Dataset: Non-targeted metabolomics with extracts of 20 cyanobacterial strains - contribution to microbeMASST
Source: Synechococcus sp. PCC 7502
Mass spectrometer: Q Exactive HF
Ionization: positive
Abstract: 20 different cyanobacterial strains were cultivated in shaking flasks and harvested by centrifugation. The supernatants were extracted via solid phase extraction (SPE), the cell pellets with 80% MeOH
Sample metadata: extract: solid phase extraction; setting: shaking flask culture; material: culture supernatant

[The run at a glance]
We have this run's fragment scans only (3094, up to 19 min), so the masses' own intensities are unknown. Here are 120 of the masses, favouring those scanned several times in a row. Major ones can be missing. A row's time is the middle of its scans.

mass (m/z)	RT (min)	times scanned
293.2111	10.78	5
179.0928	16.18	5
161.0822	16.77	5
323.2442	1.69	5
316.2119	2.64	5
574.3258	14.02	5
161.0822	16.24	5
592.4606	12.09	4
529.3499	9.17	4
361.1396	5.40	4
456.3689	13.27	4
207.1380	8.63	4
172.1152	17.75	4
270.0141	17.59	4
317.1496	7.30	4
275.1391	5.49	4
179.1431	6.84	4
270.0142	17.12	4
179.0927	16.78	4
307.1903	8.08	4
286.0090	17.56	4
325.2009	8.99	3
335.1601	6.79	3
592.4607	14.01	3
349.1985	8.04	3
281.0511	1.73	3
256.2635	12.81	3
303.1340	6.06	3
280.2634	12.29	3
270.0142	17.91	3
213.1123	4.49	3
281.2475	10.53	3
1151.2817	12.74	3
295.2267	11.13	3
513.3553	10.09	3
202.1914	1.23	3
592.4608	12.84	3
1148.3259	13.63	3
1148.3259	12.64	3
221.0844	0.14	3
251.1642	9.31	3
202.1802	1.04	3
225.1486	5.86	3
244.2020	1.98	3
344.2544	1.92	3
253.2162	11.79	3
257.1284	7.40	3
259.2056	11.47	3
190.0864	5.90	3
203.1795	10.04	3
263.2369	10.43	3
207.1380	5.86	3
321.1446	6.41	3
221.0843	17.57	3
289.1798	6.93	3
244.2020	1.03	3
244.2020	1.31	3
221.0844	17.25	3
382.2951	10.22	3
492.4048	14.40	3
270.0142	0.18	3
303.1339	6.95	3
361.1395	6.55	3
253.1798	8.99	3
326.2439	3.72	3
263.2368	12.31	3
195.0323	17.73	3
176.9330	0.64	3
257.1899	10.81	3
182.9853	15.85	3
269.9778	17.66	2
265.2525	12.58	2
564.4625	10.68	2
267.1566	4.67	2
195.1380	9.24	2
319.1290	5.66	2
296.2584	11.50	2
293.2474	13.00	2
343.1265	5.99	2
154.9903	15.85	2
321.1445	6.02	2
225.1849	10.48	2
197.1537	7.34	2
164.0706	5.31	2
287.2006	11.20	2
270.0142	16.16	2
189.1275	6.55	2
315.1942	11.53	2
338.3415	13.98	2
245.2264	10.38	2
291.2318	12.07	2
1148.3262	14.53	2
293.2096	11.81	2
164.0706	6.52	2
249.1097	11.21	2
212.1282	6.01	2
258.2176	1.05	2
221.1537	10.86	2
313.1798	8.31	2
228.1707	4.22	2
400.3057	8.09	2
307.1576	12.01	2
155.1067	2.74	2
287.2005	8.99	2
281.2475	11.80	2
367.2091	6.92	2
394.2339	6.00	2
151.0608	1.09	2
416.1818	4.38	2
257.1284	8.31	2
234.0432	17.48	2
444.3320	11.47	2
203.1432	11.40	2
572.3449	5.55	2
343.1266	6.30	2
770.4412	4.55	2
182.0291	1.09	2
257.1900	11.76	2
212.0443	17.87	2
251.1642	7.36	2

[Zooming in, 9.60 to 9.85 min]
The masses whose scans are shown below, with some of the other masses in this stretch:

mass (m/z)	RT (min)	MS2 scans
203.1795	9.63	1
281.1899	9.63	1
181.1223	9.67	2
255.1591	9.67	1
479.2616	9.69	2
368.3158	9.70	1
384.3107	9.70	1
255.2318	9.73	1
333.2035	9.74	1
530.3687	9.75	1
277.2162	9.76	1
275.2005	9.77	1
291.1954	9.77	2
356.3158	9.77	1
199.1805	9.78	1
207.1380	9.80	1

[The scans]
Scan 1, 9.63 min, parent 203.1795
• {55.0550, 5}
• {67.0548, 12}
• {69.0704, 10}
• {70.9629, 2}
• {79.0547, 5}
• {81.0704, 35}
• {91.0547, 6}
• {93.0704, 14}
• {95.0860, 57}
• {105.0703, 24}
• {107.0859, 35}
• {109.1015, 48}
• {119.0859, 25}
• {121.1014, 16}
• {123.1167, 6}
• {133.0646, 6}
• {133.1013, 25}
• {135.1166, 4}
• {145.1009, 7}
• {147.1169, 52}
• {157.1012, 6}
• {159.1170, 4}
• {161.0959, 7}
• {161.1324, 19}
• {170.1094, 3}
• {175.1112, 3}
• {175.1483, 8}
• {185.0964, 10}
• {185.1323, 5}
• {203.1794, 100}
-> The ion is C15H23+.
Assigned peaks: 203.1794 precursor; 175.1483 C13H19+ loss of C2H4; 161.1324 C12H17+ loss of C3H6; 159.1170 C12H15+ loss of C3H8; 147.1169 C11H15+ loss of C4H8; 145.1009 C11H13+ loss of C4H10; 135.1166 C10H15+ loss of C5H8; 133.1013 C10H13+ loss of C5H10; 123.1167 C9H15+ loss of C6H8; 121.1014 C9H13+ loss of C6H10; 119.0859 C9H11+ loss of C6H12; 109.1015 C8H13+ loss of C7H10; 107.0859 C8H11+ loss of C7H12; 105.0703 C8H9+ loss of C7H14; 95.0860 C7H11+; 93.0704 C7H9+; 91.0547 C7H7+; 81.0704 C6H9+; 79.0547 C6H7+; 69.0704 C5H9+; 67.0548 C5H7+; 55.0550 C4H7+

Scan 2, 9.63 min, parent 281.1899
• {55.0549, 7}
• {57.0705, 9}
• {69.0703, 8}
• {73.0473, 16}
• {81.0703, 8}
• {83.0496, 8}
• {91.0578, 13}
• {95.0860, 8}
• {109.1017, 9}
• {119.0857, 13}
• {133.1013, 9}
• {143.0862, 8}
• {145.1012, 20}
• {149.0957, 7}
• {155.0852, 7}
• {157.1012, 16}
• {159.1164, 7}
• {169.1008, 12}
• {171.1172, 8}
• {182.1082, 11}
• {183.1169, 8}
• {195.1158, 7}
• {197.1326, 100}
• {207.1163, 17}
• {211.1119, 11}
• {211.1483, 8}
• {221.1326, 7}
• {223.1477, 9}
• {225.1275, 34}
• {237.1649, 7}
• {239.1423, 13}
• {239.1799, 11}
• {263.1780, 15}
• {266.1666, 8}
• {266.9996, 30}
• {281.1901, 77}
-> The ion is C20H25O+.
Assigned peaks: 281.1901 precursor; 239.1799 C18H23+ loss of C2H2O; 237.1649 C18H21+ loss of C2H4O; 225.1275 C16H17O+ loss of C4H8; 221.1326 C17H17+ loss of C3H8O; 211.1483 C16H19+ loss of C4H6O; 211.1119 C15H15O+ loss of C5H10; 197.1326 C15H17+ loss of C5H8O; 183.1169 C14H15+ loss of C6H10O; 171.1172 C13H15+; 169.1008 C13H13+; 159.1164 C12H15+; 157.1012 C12H13+; 155.0852 C12H11+; 149.0957 C10H13O+; 145.1012 C11H13+; 143.0862 C11H11+; 133.1013 C10H13+; 119.0857 C9H11+; 109.1017 C8H13+; 95.0860 C7H11+; 83.0496 C5H7O+; 81.0703 C6H9+; 69.0703 C5H9+; 57.0705 C4H9+; 55.0549 C4H7+

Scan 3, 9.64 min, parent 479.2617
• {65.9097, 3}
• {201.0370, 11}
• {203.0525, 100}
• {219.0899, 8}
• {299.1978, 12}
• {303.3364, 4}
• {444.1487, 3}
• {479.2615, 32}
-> Likely formula C24H40O8 ([M+Na]+, ion C24H40NaO8+).
Assigned peaks: 479.2615 precursor; 203.0525 C6H12NaO6+; 201.0370 C6H10NaO6+

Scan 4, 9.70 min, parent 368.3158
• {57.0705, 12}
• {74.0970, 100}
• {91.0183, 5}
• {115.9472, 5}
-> The ion is C22H42NO3+.
Assigned peaks: 74.0970 C4H12N+; 57.0705 C4H9+

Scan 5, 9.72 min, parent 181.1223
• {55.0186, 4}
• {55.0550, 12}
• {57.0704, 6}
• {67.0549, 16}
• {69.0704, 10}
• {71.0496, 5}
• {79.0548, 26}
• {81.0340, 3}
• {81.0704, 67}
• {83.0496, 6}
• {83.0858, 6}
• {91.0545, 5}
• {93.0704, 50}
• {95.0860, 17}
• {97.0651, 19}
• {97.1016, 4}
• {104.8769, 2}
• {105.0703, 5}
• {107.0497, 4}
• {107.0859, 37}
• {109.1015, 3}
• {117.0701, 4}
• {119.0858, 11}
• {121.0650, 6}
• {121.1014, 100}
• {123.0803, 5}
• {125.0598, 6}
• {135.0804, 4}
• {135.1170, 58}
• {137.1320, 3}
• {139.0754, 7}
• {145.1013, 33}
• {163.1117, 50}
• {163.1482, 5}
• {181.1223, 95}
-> The ion is C11H17O2+.
Assigned peaks: 181.1223 precursor; 163.1117 C11H15O+ loss of H2O; 145.1013 C11H13+ loss of 2 H2O; 139.0754 C8H11O2+ loss of C3H6; 135.1170 C10H15+ loss of CH2O2; 125.0598 C7H9O2+ loss of C4H8; 123.0803 C8H11O+ loss of C3H6O; 121.1014 C9H13+ loss of C2H4O2; 121.0650 C8H9O+ loss of C3H8O; 119.0858 C9H11+ loss of C2H6O2; 107.0859 C8H11+ loss of C3H6O2; 105.0703 C8H9+ loss of C3H8O2; 97.0651 C6H9O+ loss of C5H8O; 95.0860 C7H11+ loss of C4H6O2; 93.0704 C7H9+ loss of C4H8O2; 91.0545 C7H7+ loss of C4H10O2; 83.0858 C6H11+ loss of C5H6O2; 83.0496 C5H7O+ loss of C6H10O; 81.0704 C6H9+; 79.0548 C6H7+; 71.0496 C4H7O+; 69.0704 C5H9+; 67.0549 C5H7+; 57.0704 C4H9+; 55.0550 C4H7+

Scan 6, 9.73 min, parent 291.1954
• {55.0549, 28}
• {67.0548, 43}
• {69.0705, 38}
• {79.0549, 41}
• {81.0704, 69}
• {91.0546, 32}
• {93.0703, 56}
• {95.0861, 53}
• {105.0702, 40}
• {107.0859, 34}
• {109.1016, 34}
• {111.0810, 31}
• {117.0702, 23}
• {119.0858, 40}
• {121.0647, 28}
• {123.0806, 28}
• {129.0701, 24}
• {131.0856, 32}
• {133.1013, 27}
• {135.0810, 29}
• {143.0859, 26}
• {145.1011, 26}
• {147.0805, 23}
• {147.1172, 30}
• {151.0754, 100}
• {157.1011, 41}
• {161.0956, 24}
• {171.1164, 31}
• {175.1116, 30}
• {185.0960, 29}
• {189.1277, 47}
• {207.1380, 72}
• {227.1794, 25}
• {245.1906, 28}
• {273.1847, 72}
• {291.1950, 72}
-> The ion is C18H27O3+.
Assigned peaks: 291.1950 precursor; 245.1906 C17H25O+ loss of CH2O2; 227.1794 C17H23+ loss of CH2O2 + H2O; 207.1380 C13H19O2+ loss of C5H8O; 189.1277 C13H17O+; 175.1116 C12H15O+; 171.1164 C13H15+; 161.0956 C11H13O+; 157.1011 C12H13+; 151.0754 C9H11O2+; 147.1172 C11H15+; 147.0805 C10H11O+; 145.1011 C11H13+; 143.0859 C11H11+; 135.0810 C9H11O+; 133.1013 C10H13+; 131.0856 C10H11+; 129.0701 C10H9+; 123.0806 C8H11O+; 121.0647 C8H9O+; 119.0858 C9H11+; 117.0702 C9H9+; 111.0810 C7H11O+; 109.1016 C8H13+; 107.0859 C8H11+; 105.0702 C8H9+; 95.0861 C7H11+; 93.0703 C7H9+; 91.0546 C7H7+; 81.0704 C6H9+; 79.0549 C6H7+; 69.0705 C5H9+; 67.0548 C5H7+; 55.0549 C4H7+

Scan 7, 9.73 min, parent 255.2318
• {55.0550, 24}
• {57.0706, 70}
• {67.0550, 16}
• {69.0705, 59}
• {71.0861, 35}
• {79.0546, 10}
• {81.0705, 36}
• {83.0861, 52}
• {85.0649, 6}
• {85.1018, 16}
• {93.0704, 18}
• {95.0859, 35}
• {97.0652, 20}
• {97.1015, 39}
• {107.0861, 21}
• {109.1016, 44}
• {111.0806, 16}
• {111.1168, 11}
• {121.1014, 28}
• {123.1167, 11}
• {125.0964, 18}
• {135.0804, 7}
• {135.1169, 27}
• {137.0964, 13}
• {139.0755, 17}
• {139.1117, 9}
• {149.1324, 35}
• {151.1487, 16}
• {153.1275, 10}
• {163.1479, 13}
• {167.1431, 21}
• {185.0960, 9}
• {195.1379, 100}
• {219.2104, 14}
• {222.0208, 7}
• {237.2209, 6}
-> The ion is C16H31O2+. Likely class: Fatty Acyls.
Assigned peaks: 167.1431 C11H19O+ loss of C5H12O; 153.1275 C10H17O+; 151.1487 C11H19+; 139.1117 C9H15O+; 137.0964 C9H13O+; 135.1169 C10H15+; 125.0964 C8H13O+; 123.1167 C9H15+; 121.1014 C9H13+; 111.1168 C8H15+; 111.0806 C7H11O+; 109.1016 C8H13+; 107.0861 C8H11+; 97.1015 C7H13+; 97.0652 C6H9O+; 95.0859 C7H11+; 93.0704 C7H9+; 85.1018 C6H13+; 85.0649 C5H9O+; 83.0861 C6H11+; 81.0705 C6H9+; 79.0546 C6H7+; 71.0861 C5H11+; 69.0705 C5H9+; 67.0550 C5H7+; 57.0706 C4H9+; 55.0550 C4H7+

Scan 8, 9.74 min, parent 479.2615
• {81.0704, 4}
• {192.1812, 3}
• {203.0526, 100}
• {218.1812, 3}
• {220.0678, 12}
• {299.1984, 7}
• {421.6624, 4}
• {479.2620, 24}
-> Likely formula C24H40O8 ([M+Na]+, ion C24H40NaO8+).
Assigned peaks: 479.2620 precursor; 299.1984 C18H28NaO2+; 203.0526 C6H12NaO6+

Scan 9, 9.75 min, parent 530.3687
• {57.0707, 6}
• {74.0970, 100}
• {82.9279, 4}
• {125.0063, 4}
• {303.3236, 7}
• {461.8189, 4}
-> Candidate ion formulas, none certain: C28H52NO8+ 0.27. Low-mass fragments fit 74.0970 C4H12N+.

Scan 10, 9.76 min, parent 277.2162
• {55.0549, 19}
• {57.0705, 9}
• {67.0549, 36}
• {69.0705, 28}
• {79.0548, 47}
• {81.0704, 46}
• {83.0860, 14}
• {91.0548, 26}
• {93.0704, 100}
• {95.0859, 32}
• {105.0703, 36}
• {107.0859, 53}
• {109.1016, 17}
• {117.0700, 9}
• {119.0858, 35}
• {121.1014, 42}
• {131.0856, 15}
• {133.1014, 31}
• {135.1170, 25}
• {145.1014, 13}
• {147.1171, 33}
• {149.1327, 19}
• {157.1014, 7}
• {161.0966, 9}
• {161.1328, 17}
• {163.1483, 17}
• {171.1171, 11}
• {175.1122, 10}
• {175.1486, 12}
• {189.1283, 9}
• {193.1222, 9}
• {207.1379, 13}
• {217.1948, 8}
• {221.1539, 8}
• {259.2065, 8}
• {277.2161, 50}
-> The ion is C18H29O2+.
Assigned peaks: 277.2161 precursor; 259.2065 C18H27O+ loss of H2O; 221.1539 C14H21O2+ loss of C4H8; 217.1948 C16H25+ loss of C2H4O2; 207.1379 C13H19O2+ loss of C5H10; 193.1222 C12H17O2+ loss of C6H12; 189.1283 C13H17O+ loss of C5H12O; 175.1486 C13H19+; 175.1122 C12H15O+; 163.1483 C12H19+; 161.1328 C12H17+; 161.0966 C11H13O+; 149.1327 C11H17+; 147.1171 C11H15+; 145.1014 C11H13+; 135.1170 C10H15+; 133.1014 C10H13+; 131.0856 C10H11+; 121.1014 C9H13+; 119.0858 C9H11+; 117.0700 C9H9+; 109.1016 C8H13+; 107.0859 C8H11+; 105.0703 C8H9+; 95.0859 C7H11+; 93.0704 C7H9+; 91.0548 C7H7+; 83.0860 C6H11+; 81.0704 C6H9+; 79.0548 C6H7+; 69.0705 C5H9+; 67.0549 C5H7+; 57.0705 C4H9+; 55.0549 C4H7+

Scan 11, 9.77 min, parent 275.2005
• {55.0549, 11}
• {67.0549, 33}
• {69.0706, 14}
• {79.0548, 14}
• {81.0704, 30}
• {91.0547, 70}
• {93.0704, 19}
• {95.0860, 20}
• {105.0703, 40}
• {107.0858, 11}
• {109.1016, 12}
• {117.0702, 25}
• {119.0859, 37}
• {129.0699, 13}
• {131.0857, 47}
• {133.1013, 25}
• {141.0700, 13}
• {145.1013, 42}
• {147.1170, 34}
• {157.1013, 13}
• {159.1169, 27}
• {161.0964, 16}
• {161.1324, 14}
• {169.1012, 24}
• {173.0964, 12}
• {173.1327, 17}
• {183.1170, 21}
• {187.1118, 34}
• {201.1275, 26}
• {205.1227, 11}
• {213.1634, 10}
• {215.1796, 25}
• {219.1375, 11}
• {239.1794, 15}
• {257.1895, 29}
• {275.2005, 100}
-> The ion is C18H27O2+.
Assigned peaks: 275.2005 precursor; 239.1794 C18H23+ loss of 2 H2O; 215.1796 C16H23+ loss of C2H4O2; 213.1634 C16H21+ loss of C2H6O2; 205.1227 C13H17O2+ loss of C5H10; 201.1275 C14H17O+ loss of C4H10O; 187.1118 C13H15O+ loss of C5H12O; 173.1327 C13H17+; 173.0964 C12H13O+; 161.1324 C12H17+; 161.0964 C11H13O+; 159.1169 C12H15+; 157.1013 C12H13+; 147.1170 C11H15+; 145.1013 C11H13+; 141.0700 C11H9+; 133.1013 C10H13+; 131.0857 C10H11+; 129.0699 C10H9+; 119.0859 C9H11+; 117.0702 C9H9+; 109.1016 C8H13+; 107.0858 C8H11+; 105.0703 C8H9+; 95.0860 C7H11+; 93.0704 C7H9+; 91.0547 C7H7+; 81.0704 C6H9+; 79.0548 C6H7+; 69.0706 C5H9+; 67.0549 C5H7+; 55.0549 C4H7+

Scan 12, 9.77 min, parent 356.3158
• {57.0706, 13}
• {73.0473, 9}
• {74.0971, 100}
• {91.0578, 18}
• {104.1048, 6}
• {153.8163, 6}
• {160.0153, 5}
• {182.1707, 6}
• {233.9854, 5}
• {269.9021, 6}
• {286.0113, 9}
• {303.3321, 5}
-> The ion is C21H42NO3+.
Assigned peaks: 74.0971 C4H12N+; 57.0706 C4H9+

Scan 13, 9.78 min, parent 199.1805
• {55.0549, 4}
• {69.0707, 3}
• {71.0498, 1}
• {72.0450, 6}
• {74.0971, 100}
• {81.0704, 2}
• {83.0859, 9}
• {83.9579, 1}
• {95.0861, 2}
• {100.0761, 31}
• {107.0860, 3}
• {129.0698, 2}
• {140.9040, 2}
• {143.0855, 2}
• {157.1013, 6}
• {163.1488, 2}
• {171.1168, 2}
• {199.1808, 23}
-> Likely formula C11H22N2O ([M+H]+, ion C11H23N2O+). Likely class: Organic carbonic acids and derivatives.
Ranked candidates for C11H22N2O [M+H]+: 3-cyclohexyl-1,1-diethylurea, CCN(CC)C(=O)NC1CCCCC1 20%; something else 80%
Assigned peaks: 199.1808 precursor; 100.0761 C5H10NO+ loss of C6H13N; 83.0859 C6H11+; 74.0971 C4H12N+; 72.0450 C3H6NO+

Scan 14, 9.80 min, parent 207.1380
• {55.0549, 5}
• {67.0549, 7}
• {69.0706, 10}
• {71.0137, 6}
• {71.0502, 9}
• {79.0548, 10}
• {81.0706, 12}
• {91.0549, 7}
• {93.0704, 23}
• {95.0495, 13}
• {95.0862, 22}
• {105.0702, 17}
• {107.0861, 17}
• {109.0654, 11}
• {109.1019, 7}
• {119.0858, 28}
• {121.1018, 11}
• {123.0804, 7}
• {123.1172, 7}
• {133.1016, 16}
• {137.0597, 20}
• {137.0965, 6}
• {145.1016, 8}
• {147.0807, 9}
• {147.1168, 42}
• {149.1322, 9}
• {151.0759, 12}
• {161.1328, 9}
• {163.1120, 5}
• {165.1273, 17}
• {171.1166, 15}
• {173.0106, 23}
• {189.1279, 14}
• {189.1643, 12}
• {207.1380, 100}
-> The ion is C13H19O2+.
Assigned peaks: 207.1380 precursor; 189.1279 C13H17O+ loss of H2O; 171.1166 C13H15+ loss of 2 H2O; 165.1273 C11H17O+ loss of C2H2O; 163.1120 C11H15O+ loss of C2H4O; 161.1328 C12H17+ loss of CH2O2; 151.0759 C9H11O2+ loss of C4H8; 149.1322 C11H17+ loss of C2H2O2; 147.1168 C11H15+ loss of C2H4O2; 147.0807 C10H11O+ loss of C3H8O; 145.1016 C11H13+ loss of C2H6O2; 137.0965 C9H13O+ loss of C4H6O; 137.0597 C8H9O2+ loss of C5H10; 133.1016 C10H13+ loss of C3H6O2; 123.1172 C9H15+ loss of C4H4O2; 123.0804 C8H11O+ loss of C5H8O; 121.1018 C9H13+ loss of C4H6O2; 119.0858 C9H11+ loss of C4H8O2; 109.1019 C8H13+ loss of C5H6O2; 109.0654 C7H9O+ loss of C6H10O; 107.0861 C8H11+; 105.0702 C8H9+; 95.0862 C7H11+; 95.0495 C6H7O+; 93.0704 C7H9+; 91.0549 C7H7+; 81.0706 C6H9+; 79.0548 C6H7+; 71.0502 C4H7O+; 71.0137 C3H3O2+; 69.0706 C5H9+; 67.0549 C5H7+; 55.0549 C4H7+

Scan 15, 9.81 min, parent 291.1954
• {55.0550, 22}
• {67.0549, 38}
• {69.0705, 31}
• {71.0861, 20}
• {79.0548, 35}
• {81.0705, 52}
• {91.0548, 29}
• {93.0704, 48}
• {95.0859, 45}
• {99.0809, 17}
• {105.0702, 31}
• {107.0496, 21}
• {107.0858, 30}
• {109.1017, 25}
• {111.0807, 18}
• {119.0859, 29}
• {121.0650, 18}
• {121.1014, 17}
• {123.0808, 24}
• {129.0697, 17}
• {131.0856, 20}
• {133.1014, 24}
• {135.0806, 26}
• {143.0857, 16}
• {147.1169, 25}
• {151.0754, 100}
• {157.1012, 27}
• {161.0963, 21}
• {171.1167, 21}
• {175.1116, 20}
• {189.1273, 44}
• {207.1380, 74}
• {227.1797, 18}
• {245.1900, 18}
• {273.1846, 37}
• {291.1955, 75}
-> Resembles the [M+H-H2O]+ spectrum of FA 18:4;O (m/z 275.2006); the precursor differs by +O. Ion formula C18H27O3+. The scaffold is a hypothesis.
Assigned peaks: 291.1955 precursor; 245.1900 C17H25O+ loss of CH2O2; 189.1273 C13H17O+; 175.1116 C12H15O+; 171.1167 C13H15+; 161.0963 C11H13O+; 157.1012 C12H13+; 151.0754 C9H11O2+; 147.1169 C11H15+; 143.0857 C11H11+; 135.0806 C9H11O+; 133.1014 C10H13+; 131.0856 C10H11+; 123.0808 C8H11O+; 121.1014 C9H13+; 121.0650 C8H9O+; 119.0859 C9H11+; 111.0807 C7H11O+; 109.1017 C8H13+; 107.0858 C8H11+; 107.0496 C7H7O+; 105.0702 C8H9+; 99.0809 C6H11O+; 95.0859 C7H11+; 93.0704 C7H9+; 91.0548 C7H7+; 81.0705 C6H9+; 79.0548 C6H7+; 69.0705 C5H9+; 67.0549 C5H7+; 55.0550 C4H7+

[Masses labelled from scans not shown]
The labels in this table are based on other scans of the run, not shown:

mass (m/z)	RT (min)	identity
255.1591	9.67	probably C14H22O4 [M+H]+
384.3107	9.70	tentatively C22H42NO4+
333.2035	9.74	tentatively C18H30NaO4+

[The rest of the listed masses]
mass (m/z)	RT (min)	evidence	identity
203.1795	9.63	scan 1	C15H23+
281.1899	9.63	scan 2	C20H25O+
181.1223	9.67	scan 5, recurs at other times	C11H17O2+ (perhaps background, or a peak's tail)
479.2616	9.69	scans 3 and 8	probably C24H40O8 [M+Na]+
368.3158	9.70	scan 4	C22H42NO3+
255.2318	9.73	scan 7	C16H31O2+
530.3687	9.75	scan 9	unassigned
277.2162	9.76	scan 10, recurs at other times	C18H29O2+ (perhaps background, or a peak's tail)
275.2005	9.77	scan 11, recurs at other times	C18H27O2+ (perhaps background, or a peak's tail)
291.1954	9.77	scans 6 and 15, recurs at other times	C18H27O3+ (perhaps background, or a peak's tail)
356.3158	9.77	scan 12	C21H42NO3+
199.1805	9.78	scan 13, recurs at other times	probably C11H22N2O [M+H]+ (perhaps background, or a peak's tail)
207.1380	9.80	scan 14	C13H19O2+